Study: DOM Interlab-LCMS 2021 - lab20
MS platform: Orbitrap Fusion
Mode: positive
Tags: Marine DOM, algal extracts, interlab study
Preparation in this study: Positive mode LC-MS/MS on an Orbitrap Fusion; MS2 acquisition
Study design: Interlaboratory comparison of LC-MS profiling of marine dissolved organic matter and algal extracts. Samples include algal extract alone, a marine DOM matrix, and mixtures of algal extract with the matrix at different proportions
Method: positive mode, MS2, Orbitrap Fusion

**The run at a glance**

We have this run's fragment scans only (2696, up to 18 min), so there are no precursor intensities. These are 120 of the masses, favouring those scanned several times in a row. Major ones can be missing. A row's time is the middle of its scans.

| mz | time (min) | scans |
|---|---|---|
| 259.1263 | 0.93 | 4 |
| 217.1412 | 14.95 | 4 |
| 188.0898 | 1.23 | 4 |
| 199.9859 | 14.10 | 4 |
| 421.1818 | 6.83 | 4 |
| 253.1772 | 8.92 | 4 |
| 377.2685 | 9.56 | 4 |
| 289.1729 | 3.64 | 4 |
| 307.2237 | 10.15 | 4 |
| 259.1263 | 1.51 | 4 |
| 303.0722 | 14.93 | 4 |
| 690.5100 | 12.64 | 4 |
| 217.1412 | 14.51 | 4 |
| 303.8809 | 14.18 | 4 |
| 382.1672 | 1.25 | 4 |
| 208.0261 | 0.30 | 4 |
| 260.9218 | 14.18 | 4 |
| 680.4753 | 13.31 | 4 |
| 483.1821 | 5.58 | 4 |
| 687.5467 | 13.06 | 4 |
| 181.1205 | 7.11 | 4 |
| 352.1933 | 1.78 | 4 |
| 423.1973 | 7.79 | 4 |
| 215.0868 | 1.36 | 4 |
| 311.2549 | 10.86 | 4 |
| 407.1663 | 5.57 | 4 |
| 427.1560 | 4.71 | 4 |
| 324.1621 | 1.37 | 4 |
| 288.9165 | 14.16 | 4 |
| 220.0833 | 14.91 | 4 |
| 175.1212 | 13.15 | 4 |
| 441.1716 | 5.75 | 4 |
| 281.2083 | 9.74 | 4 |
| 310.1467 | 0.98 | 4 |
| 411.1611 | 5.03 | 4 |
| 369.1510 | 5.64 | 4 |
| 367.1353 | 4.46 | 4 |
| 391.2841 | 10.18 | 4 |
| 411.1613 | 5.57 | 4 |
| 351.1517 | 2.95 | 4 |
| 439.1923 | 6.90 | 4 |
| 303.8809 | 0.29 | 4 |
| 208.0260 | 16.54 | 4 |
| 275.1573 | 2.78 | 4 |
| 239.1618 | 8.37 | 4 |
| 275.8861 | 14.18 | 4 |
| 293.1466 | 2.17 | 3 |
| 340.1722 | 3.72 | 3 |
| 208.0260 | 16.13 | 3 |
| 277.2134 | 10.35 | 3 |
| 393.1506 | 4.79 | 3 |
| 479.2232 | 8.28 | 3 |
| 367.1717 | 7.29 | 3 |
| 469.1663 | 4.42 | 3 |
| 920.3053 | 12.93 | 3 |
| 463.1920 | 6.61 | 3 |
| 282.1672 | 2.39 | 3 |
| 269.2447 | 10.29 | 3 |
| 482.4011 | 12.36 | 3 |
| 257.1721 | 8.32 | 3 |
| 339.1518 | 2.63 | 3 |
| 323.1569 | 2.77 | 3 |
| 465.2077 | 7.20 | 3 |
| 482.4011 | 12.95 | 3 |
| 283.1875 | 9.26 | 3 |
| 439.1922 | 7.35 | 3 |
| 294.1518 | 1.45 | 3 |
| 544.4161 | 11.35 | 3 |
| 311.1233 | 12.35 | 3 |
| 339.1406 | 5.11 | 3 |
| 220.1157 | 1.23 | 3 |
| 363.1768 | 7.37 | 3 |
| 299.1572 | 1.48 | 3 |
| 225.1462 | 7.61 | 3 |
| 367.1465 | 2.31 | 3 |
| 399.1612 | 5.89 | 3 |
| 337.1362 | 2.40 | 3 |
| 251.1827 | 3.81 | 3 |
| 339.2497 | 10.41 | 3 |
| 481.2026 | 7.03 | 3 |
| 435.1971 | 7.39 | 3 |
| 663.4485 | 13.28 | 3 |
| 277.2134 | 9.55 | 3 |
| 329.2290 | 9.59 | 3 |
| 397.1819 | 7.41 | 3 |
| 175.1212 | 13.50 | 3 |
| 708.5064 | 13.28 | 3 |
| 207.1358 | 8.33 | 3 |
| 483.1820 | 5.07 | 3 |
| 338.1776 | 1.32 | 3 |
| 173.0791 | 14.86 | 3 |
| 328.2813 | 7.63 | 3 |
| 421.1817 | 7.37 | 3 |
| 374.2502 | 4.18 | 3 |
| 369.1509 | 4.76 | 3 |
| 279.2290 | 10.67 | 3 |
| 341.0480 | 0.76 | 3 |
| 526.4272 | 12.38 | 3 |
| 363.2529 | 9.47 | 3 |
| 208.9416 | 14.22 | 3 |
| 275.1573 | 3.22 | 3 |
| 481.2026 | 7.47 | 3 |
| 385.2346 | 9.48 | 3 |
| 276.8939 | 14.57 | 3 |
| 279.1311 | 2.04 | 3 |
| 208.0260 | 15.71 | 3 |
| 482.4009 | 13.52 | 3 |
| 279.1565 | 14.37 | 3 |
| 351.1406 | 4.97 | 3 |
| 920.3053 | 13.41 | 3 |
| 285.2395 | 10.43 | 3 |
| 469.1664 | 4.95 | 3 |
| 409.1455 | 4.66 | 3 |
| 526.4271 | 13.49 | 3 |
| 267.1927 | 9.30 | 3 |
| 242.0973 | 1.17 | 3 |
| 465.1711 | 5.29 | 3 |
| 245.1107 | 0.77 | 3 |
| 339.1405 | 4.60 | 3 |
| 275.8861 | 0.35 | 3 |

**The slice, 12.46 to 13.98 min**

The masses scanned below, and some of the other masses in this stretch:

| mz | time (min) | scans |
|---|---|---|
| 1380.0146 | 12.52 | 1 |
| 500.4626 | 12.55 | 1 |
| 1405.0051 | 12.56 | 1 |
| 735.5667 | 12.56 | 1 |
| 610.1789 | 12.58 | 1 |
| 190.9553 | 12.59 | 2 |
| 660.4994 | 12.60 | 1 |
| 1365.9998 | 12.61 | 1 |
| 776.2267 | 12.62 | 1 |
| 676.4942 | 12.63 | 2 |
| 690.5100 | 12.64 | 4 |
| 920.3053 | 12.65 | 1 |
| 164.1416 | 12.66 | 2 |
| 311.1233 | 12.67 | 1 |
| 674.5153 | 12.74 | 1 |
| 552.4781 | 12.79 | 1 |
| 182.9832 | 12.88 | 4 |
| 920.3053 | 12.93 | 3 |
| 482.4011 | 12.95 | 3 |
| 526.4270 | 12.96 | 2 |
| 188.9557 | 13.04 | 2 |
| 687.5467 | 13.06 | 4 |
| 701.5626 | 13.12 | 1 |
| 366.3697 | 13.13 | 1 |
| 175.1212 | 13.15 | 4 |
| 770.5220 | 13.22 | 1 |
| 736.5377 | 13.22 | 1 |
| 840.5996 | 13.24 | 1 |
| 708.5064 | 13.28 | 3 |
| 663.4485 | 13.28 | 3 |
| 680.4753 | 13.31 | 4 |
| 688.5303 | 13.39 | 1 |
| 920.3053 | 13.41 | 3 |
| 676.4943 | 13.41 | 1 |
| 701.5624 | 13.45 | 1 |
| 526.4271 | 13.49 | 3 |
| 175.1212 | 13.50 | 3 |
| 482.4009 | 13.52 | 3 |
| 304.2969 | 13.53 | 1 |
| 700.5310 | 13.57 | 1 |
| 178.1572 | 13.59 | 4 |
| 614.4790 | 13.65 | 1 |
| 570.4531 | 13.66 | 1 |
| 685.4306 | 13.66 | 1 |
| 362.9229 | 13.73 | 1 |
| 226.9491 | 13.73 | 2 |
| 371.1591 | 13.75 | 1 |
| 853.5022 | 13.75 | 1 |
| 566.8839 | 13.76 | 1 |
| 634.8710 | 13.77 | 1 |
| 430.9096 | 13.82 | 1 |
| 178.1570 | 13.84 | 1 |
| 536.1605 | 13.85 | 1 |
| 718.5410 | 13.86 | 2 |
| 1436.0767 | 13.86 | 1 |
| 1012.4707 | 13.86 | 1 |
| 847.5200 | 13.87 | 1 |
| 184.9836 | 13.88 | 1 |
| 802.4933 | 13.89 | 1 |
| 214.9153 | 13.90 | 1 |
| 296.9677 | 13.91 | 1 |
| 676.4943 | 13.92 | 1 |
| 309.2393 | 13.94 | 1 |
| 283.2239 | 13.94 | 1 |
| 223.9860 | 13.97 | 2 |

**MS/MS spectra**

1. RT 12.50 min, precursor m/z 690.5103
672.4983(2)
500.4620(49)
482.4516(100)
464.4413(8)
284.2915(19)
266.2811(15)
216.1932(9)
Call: Likely the lipid HexCer 31:1;O4 (C37H71NO10, [M+H]+). Estimated probability 0.79.
Peak assignments: 216.1932: C12H26NO2+; 266.2811: C18H36N+; 284.2915: C18H38NO+; 464.4413: C30H58NO2+; 482.4516: C30H60NO3+; 500.4620: C30H62NO4+

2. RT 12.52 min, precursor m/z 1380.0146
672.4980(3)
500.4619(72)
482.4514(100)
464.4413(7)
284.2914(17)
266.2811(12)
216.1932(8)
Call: A weak lead: HexCer 31:1;O4, C37H71NO10, [2M+H]+. This ion alone may not settle the call. Estimated probability 0.53.
Peak assignments: 216.1932: C12H26NO2+; 266.2811: C18H36N+; 284.2914: C18H38NO+; 464.4413: C30H58NO2+; 482.4514: C30H60NO3+; 500.4619: C30H62NO4+

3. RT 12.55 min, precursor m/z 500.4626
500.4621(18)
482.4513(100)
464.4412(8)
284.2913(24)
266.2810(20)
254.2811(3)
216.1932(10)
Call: Composition C30H62NO4+; not identified further. Estimated probability 1.00. Class: Sphingolipids.
Peak assignments: 216.1932: C12H26NO2+; 266.2810: C18H36N+; 284.2913: C18H38NO+; 464.4412: C30H58NO2+; 482.4513: C30H60NO3+; 500.4621: C30H62NO4+ (precursor)

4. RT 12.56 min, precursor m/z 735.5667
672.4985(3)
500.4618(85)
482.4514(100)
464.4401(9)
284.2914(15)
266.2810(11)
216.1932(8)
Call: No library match. Candidate ion formulas, none certain: C39H79N2O10+, score 0.48.

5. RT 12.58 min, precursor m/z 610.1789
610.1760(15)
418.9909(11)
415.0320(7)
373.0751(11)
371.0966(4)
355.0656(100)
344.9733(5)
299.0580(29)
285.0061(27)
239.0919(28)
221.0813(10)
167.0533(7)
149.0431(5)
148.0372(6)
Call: Reads as siloxane background ion. Estimated probability 0.95.

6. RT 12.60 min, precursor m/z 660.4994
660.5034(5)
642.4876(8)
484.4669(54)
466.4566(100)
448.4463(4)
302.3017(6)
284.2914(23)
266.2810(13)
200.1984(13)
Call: Likely formula C36H69NO9 ([M+H]+, ion C36H70NO9+). Estimated probability 0.98.
Possible structures for C36H69NO9 [M+H]+ (probability): CCCCCCCCCCCCCCCC(O)C(COC1OC(C(=O)O)C(O)C(O)C1O)NC(=O)CCCCCCCCCCC (in silico) 0.20; none of these 0.80
Peak assignments: 200.1984: C12H26NO+; 266.2810: C18H36N+; 284.2914: C18H38NO+; 302.3017: C18H40NO2+; 448.4463: C30H58NO+; 466.4566: C30H60NO2+; 484.4669: C30H62NO3+; 642.4876: C36H68NO8+; 660.5034: C36H70NO9+ (precursor)

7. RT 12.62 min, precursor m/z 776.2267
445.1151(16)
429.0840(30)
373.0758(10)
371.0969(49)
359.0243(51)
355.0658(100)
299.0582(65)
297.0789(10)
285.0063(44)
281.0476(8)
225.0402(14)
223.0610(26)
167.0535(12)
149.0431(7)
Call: Reads as siloxane background ion. Estimated probability 0.95.

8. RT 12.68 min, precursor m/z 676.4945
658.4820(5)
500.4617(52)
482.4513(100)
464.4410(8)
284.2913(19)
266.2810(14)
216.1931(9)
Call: Likely formula C36H69NO10 ([M+H]+, ion C36H70NO10+). Estimated probability 0.95.
Possible structures for C36H69NO10 [M+H]+ (probability): CCCCCCCCCCCCCCCC(O)C(COC1OC(C(=O)O)C(O)C(O)C1O)NC(=O)C(O)CCCCCCCCCC (in silico) 0.19; none of these 0.81
Peak assignments: 216.1931: C12H26NO2+; 266.2810: C18H36N+; 284.2913: C18H38NO+; 464.4410: C30H58NO2+; 482.4513: C30H60NO3+; 500.4617: C30H62NO4+; 658.4820: C36H68NO9+

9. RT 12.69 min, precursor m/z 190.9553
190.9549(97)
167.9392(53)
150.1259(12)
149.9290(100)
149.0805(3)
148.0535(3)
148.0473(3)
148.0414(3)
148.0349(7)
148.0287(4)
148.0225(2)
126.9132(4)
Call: Reads as inorganic or metal-containing ion. Estimated probability 0.80.

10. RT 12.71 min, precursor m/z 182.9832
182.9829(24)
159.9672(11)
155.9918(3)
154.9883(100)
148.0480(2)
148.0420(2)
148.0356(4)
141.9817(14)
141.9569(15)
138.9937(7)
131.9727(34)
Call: Reads as inorganic or metal-containing ion. A better scan would help confirm this. Estimated probability 0.78.

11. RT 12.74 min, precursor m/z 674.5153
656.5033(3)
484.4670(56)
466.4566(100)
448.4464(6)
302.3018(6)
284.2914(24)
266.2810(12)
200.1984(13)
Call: Likely formula C37H71NO9 ([M+H]+, ion C37H72NO9+). Estimated probability 0.95.
Peak assignments: 200.1984: C12H26NO+; 266.2810: C18H36N+; 284.2914: C18H38NO+; 302.3018: C18H40NO2+; 448.4464: C30H58NO+; 466.4566: C30H60NO2+; 484.4670: C30H62NO3+

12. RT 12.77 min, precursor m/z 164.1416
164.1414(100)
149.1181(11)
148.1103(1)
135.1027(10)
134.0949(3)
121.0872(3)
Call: Likely formula C11H17N ([M+H]+, ion C11H18N+). Estimated probability 0.94.
Peak assignments: 121.0872: C8H11N+•; 134.0949: C9H12N+; 135.1027: C9H13N+•; 148.1103: C10H14N+; 149.1181: C10H15N+•; 164.1414: C11H18N+ (precursor)

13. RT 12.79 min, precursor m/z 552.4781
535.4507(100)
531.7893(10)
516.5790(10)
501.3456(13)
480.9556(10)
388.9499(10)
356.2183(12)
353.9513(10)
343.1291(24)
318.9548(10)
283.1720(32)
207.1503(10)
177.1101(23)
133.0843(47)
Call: Likely formula C30H62O7 ([M+NH4]+, ion C30H66NO7+). Estimated probability 0.74.
Possible structures for C30H62O7 [M+NH4]+ (probability): CCCCCCCCCCCCCCCCCCOCCOCCOCCOCCOCCOCCO 0.46; CCCCCCCCCCOCCOCCOCCOCCOCCOCCOCCCCCCCC 0.05; none of these 0.49
Peak assignments: 283.1720: C12H27O7+; 535.4507: C30H63O7+

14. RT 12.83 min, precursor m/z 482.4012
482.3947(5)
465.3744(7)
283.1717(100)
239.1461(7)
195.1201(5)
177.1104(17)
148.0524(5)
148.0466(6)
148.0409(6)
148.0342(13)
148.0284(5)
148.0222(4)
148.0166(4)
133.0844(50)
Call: Likely formula C25H52O7 ([M+NH4]+, ion C25H56NO7+). Estimated probability 0.85.
Possible structures for C25H52O7 [M+NH4]+ (probability): CCCCCCCCCCCCCOCCOCCOCCOCCOCCOCCO 0.24; CCCCCCCCCCCC(C)OCCOCCOCCOCCOCCOCCO (in silico) 0.08; none of these 0.68
Peak assignments: 195.1201: C8H19O5+; 239.1461: C10H23O6+; 283.1717: C12H27O7+; 465.3744: C25H53O7+; 482.3947: C25H56NO7+ (precursor)

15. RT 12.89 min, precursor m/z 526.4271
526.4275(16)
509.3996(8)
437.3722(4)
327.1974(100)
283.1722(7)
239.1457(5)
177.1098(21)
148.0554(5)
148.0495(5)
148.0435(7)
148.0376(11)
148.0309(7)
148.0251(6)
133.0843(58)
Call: Likely formula C27H56O8 ([M+NH4]+, ion C27H60NO8+). A better scan would help confirm this. Estimated probability 0.75.
Peak assignments: 239.1457: C10H23O6+; 283.1722: C12H27O7+; 327.1974: C14H31O8+; 509.3996: C27H57O8+; 526.4275: C27H60NO8+ (precursor)

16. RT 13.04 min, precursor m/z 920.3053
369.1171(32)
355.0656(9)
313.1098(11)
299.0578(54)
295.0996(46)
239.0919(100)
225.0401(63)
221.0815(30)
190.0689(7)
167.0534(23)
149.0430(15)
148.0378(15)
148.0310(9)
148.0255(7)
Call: Reads as siloxane background ion. Estimated probability 0.95.

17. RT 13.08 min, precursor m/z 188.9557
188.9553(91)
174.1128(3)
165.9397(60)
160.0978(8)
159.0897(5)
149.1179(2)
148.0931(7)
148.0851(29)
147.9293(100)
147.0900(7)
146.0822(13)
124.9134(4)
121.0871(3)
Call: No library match. No confident formula.

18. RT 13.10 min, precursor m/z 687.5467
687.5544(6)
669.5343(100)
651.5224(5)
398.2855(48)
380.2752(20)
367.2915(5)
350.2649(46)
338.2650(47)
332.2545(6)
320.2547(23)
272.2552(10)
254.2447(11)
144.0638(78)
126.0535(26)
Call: Likely formula C38H74N2O8 ([M+H]+, ion C38H75N2O8+). A better scan would help confirm this. Estimated probability 0.74.
Peak assignments: 126.0535: C6H8NO2+; 144.0638: C6H10NO3+; 254.2447: C16H32NO+; 272.2552: C16H34NO2+; 320.2547: C20H34NO2+; 332.2545: C21H34NO2+; 338.2650: C20H36NO3+; 350.2649: C21H36NO3+; 367.2915: C21H39N2O3+; 398.2855: C22H40NO5+; 651.5224: C38H71N2O6+; 669.5343: C38H73N2O7+

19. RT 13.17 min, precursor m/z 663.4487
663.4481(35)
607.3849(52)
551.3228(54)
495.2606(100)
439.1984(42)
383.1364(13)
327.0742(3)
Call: Putatively Tris(2,4-di-tert-butylphenyl)phosphate (C42H63O4P, [M+H]+): CC(C)(C)c1ccc(OP(=O)(Oc2ccc(C(C)(C)C)cc2C(C)(C)C)Oc2ccc(C(C)(C)C)cc2C(C)(C)C)c(C(C)(C)C)c1.
Peak assignments: 383.1364: C22H24O4P+; 439.1984: C26H32O4P+; 495.2606: C30H40O4P+; 551.3228: C34H48O4P+; 663.4481: C42H64O4P+ (precursor)

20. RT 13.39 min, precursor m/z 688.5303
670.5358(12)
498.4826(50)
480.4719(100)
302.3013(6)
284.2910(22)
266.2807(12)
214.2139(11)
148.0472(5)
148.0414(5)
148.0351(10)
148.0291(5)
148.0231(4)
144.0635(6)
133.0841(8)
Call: [M+H]+ of C38H73NO9; a weak lead is alpha-glucuronyl ceramide, CCCCCCCCCCCCCCCC(O)C(COC1OC(C(=O)O)C(O)C(O)C1O)NC(=O)CCCCCCCCCCCCC or something close to it. Estimated probability 0.52.
Peak assignments: 144.0635: C6H10NO3+; 148.0231: C4H6NO5+; 214.2139: C13H28NO+; 266.2807: C18H36N+; 284.2910: C18H38NO+; 302.3013: C18H40NO2+; 480.4719: C31H62NO2+; 498.4826: C31H64NO3+

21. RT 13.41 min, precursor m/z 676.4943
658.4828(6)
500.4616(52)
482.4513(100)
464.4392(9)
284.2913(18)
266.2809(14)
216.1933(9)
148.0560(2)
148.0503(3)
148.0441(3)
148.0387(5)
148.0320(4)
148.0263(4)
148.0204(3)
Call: Likely formula C36H69NO10 ([M+H]+, ion C36H70NO10+). Estimated probability 0.92.
Possible structures for C36H69NO10 [M+H]+ (probability): CCCCCCCCCCCCCCCC(O)C(COC1OC(C(=O)O)C(O)C(O)C1O)NC(=O)C(O)CCCCCCCCCC (in silico) 0.19; none of these 0.81
Peak assignments: 216.1933: C12H26NO2+; 266.2809: C18H36N+; 284.2913: C18H38NO+; 482.4513: C30H60NO3+; 500.4616: C30H62NO4+; 658.4828: C36H68NO9+

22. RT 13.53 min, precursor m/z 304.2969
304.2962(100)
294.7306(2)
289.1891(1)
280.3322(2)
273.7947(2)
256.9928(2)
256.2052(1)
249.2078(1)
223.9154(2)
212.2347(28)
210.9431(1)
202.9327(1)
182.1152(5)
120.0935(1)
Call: Composition C21H38N+; not identified further. Estimated probability 0.96.
Peak assignments: 212.2347: C14H30N+; 304.2962: C21H38N+ (precursor)

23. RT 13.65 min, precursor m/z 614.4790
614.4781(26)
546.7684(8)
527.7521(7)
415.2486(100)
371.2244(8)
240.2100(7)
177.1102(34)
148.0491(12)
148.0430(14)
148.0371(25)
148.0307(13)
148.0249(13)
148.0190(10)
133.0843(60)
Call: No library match. No confident formula. Fragments with one fitting formula: 148.0371 C8H6NO2+, 133.0843 C6H13O3+.

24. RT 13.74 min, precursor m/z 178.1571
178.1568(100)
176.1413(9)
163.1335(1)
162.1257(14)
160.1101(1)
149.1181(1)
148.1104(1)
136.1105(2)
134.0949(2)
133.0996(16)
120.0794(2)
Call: Likely formula C12H19N ([M+H]+, ion C12H20N+). Estimated probability 0.98.
Possible structures for C12H19N [M+H]+ (probability): 2,6-Diisopropylaniline, CC(C)c1cccc(C(C)C)c1N 0.31; none of these 0.69
Peak assignments: 120.0794: C8H10N+; 133.0996: C10H13+; 134.0949: C9H12N+; 136.1105: C9H14N+; 148.1104: C10H14N+; 162.1257: C11H16N+; 178.1568: C12H20N+ (precursor)

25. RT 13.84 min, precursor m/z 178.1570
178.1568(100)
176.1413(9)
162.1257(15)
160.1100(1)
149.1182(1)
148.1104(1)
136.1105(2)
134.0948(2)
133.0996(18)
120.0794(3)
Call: Likely formula C12H19N ([M+H]+, ion C12H20N+). Estimated probability 0.98.
Possible structures for C12H19N [M+H]+ (probability): 2,6-Diisopropylaniline, CC(C)c1cccc(C(C)C)c1N 0.31; none of these 0.69
Peak assignments: 120.0794: C8H10N+; 133.0996: C10H13+; 134.0948: C9H12N+; 136.1105: C9H14N+; 148.1104: C10H14N+; 162.1257: C11H16N+; 178.1568: C12H20N+ (precursor)

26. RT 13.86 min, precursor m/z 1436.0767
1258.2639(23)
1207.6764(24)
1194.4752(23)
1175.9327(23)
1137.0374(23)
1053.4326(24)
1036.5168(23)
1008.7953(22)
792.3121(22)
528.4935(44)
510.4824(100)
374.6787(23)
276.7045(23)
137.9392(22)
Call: Ion formula probably C78H151N2O20+. This ion alone may not settle the call. Much of the strong signal is not assigned to this ion.

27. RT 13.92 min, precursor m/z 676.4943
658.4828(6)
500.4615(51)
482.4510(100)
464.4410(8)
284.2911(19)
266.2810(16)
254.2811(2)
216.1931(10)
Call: Likely formula C36H69NO10 ([M+H]+, ion C36H70NO10+). Estimated probability 0.95.
Possible structures for C36H69NO10 [M+H]+ (probability): CCCCCCCCCCCCCCCC(O)C(COC1OC(C(=O)O)C(O)C(O)C1O)NC(=O)C(O)CCCCCCCCCC (in silico) 0.19; none of these 0.81
Peak assignments: 216.1931: C12H26NO2+; 266.2810: C18H36N+; 284.2911: C18H38NO+; 464.4410: C30H58NO2+; 482.4510: C30H60NO3+; 500.4615: C30H62NO4+; 658.4828: C36H68NO9+

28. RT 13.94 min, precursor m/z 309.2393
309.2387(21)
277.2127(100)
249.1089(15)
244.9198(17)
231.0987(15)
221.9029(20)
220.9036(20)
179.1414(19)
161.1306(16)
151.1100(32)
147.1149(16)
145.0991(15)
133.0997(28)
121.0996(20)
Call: A weak lead: FA 18:3;O methyl ester, C19H32O3, [M+H]+. Estimated probability 0.69.
Peak assignments: 121.0996: C9H13+; 133.0997: C10H13+; 145.0991: C11H13+; 147.1149: C11H15+; 151.1100: C10H15O+; 161.1306: C12H17+; 179.1414: C12H19O+; 277.2127: C18H29O2+; 309.2387: C19H33O3+ (precursor)

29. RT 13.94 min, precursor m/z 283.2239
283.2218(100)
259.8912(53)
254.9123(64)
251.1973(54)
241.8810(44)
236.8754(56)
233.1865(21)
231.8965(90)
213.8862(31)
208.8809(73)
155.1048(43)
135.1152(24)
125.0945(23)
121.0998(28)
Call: Ion formula probably C17H31O3+. Much of the strong signal is not assigned to this ion.

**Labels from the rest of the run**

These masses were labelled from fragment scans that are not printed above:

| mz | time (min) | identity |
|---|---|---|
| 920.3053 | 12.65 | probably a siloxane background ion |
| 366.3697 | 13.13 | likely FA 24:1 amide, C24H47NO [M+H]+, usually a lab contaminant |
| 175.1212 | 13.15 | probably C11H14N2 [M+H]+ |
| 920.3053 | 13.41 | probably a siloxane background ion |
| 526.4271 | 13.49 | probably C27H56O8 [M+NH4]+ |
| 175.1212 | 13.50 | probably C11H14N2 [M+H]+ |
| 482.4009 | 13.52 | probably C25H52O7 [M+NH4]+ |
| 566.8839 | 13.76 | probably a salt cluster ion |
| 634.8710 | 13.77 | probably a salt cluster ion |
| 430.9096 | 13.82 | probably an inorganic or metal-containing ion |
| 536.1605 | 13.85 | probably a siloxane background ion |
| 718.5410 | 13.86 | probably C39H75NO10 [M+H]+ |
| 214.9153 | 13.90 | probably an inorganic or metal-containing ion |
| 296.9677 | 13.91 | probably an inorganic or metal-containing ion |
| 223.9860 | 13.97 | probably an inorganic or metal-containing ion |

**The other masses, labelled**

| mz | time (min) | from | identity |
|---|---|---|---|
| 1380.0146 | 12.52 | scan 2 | tentatively HexCer 31:1;O4, C37H71NO10 [2M+H]+ |
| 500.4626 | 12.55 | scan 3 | C30H62NO4+ |
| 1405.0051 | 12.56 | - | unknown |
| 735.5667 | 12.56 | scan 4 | unknown |
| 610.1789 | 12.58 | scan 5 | probably a siloxane background ion |
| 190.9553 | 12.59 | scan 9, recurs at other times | probably an inorganic or metal-containing ion (perhaps background, or a peak's tail) |
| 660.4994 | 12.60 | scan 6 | probably C36H69NO9 [M+H]+ |
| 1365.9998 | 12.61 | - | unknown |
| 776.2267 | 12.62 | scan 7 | probably a siloxane background ion |
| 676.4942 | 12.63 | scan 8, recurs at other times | probably C36H69NO10 [M+H]+ (perhaps background, or a peak's tail) |
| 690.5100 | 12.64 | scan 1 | likely HexCer 31:1;O4, C37H71NO10 [M+H]+ |
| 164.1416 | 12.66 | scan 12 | probably C11H17N [M+H]+ |
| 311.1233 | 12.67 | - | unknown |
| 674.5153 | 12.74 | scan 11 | probably C37H71NO9 [M+H]+ |
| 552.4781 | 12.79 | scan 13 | probably C30H62O7 [M+NH4]+ |
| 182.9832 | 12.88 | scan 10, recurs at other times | probably an inorganic or metal-containing ion (perhaps background, or a peak's tail) |
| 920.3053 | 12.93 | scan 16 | probably a siloxane background ion |
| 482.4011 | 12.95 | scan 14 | probably C25H52O7 [M+NH4]+ |
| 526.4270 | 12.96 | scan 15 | probably C27H56O8 [M+NH4]+ |
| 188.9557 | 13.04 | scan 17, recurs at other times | unknown (perhaps background, or a peak's tail) |
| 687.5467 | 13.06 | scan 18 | probably C38H74N2O8 [M+H]+ |
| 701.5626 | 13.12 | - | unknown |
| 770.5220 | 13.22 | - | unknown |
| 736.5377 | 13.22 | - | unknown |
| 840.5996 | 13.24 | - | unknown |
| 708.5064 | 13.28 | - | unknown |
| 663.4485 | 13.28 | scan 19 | putatively Tris(2,4-di-tert-butylphenyl)phosphate, C42H63O4P [M+H]+, usually a lab contaminant |
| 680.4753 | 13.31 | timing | probably [M+NH4]+ of the molecule that gives 663.4485 (putatively Tris(2,4-di-tert-butylphenyl)phosphate), usually a lab contaminant |
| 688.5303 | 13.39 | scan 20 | tentatively alpha-glucuronyl ceramide or an isomer, C38H73NO9 [M+H]+ |
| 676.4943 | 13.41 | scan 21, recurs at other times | probably C36H69NO10 [M+H]+ (perhaps background, or a peak's tail) |
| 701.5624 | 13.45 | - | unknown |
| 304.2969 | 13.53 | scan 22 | C21H38N+ |
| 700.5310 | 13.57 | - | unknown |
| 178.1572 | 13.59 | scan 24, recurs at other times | probably C12H19N [M+H]+ (perhaps background, or a peak's tail) |
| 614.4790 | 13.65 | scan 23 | unknown |
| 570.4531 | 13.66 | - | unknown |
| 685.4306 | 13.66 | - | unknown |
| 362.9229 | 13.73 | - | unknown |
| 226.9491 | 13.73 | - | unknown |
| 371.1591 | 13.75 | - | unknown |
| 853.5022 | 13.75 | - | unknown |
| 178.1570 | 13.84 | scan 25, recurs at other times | probably C12H19N [M+H]+ (perhaps background, or a peak's tail) |
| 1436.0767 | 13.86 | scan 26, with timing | probably [2M+H]+ of the molecule that gives 718.5410 (C39H75NO10) |
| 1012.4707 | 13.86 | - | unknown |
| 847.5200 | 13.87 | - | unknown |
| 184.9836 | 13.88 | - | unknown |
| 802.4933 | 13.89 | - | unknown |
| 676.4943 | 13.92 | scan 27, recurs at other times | probably C36H69NO10 [M+H]+ (perhaps background, or a peak's tail) |
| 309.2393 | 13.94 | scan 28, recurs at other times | tentatively FA 18:3;O methyl ester, C19H32O3 [M+H]+ (perhaps background, or a peak's tail) |
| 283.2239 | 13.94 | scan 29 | tentatively C17H31O3+ (the spectrum may be mixed) |

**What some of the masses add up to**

- At 13.28 min, 2 masses probably come from one molecule, putatively Tris(2,4-di-tert-butylphenyl)phosphate (C42H63O4P), usually a lab contaminant: 663.4485 [M+H]+ and 680.4753 [M+NH4]+.
- At 13.86 min, 2 masses probably come from one molecule, C39H75NO10: 718.5410 [M+H]+ and 1436.0767 [2M+H]+.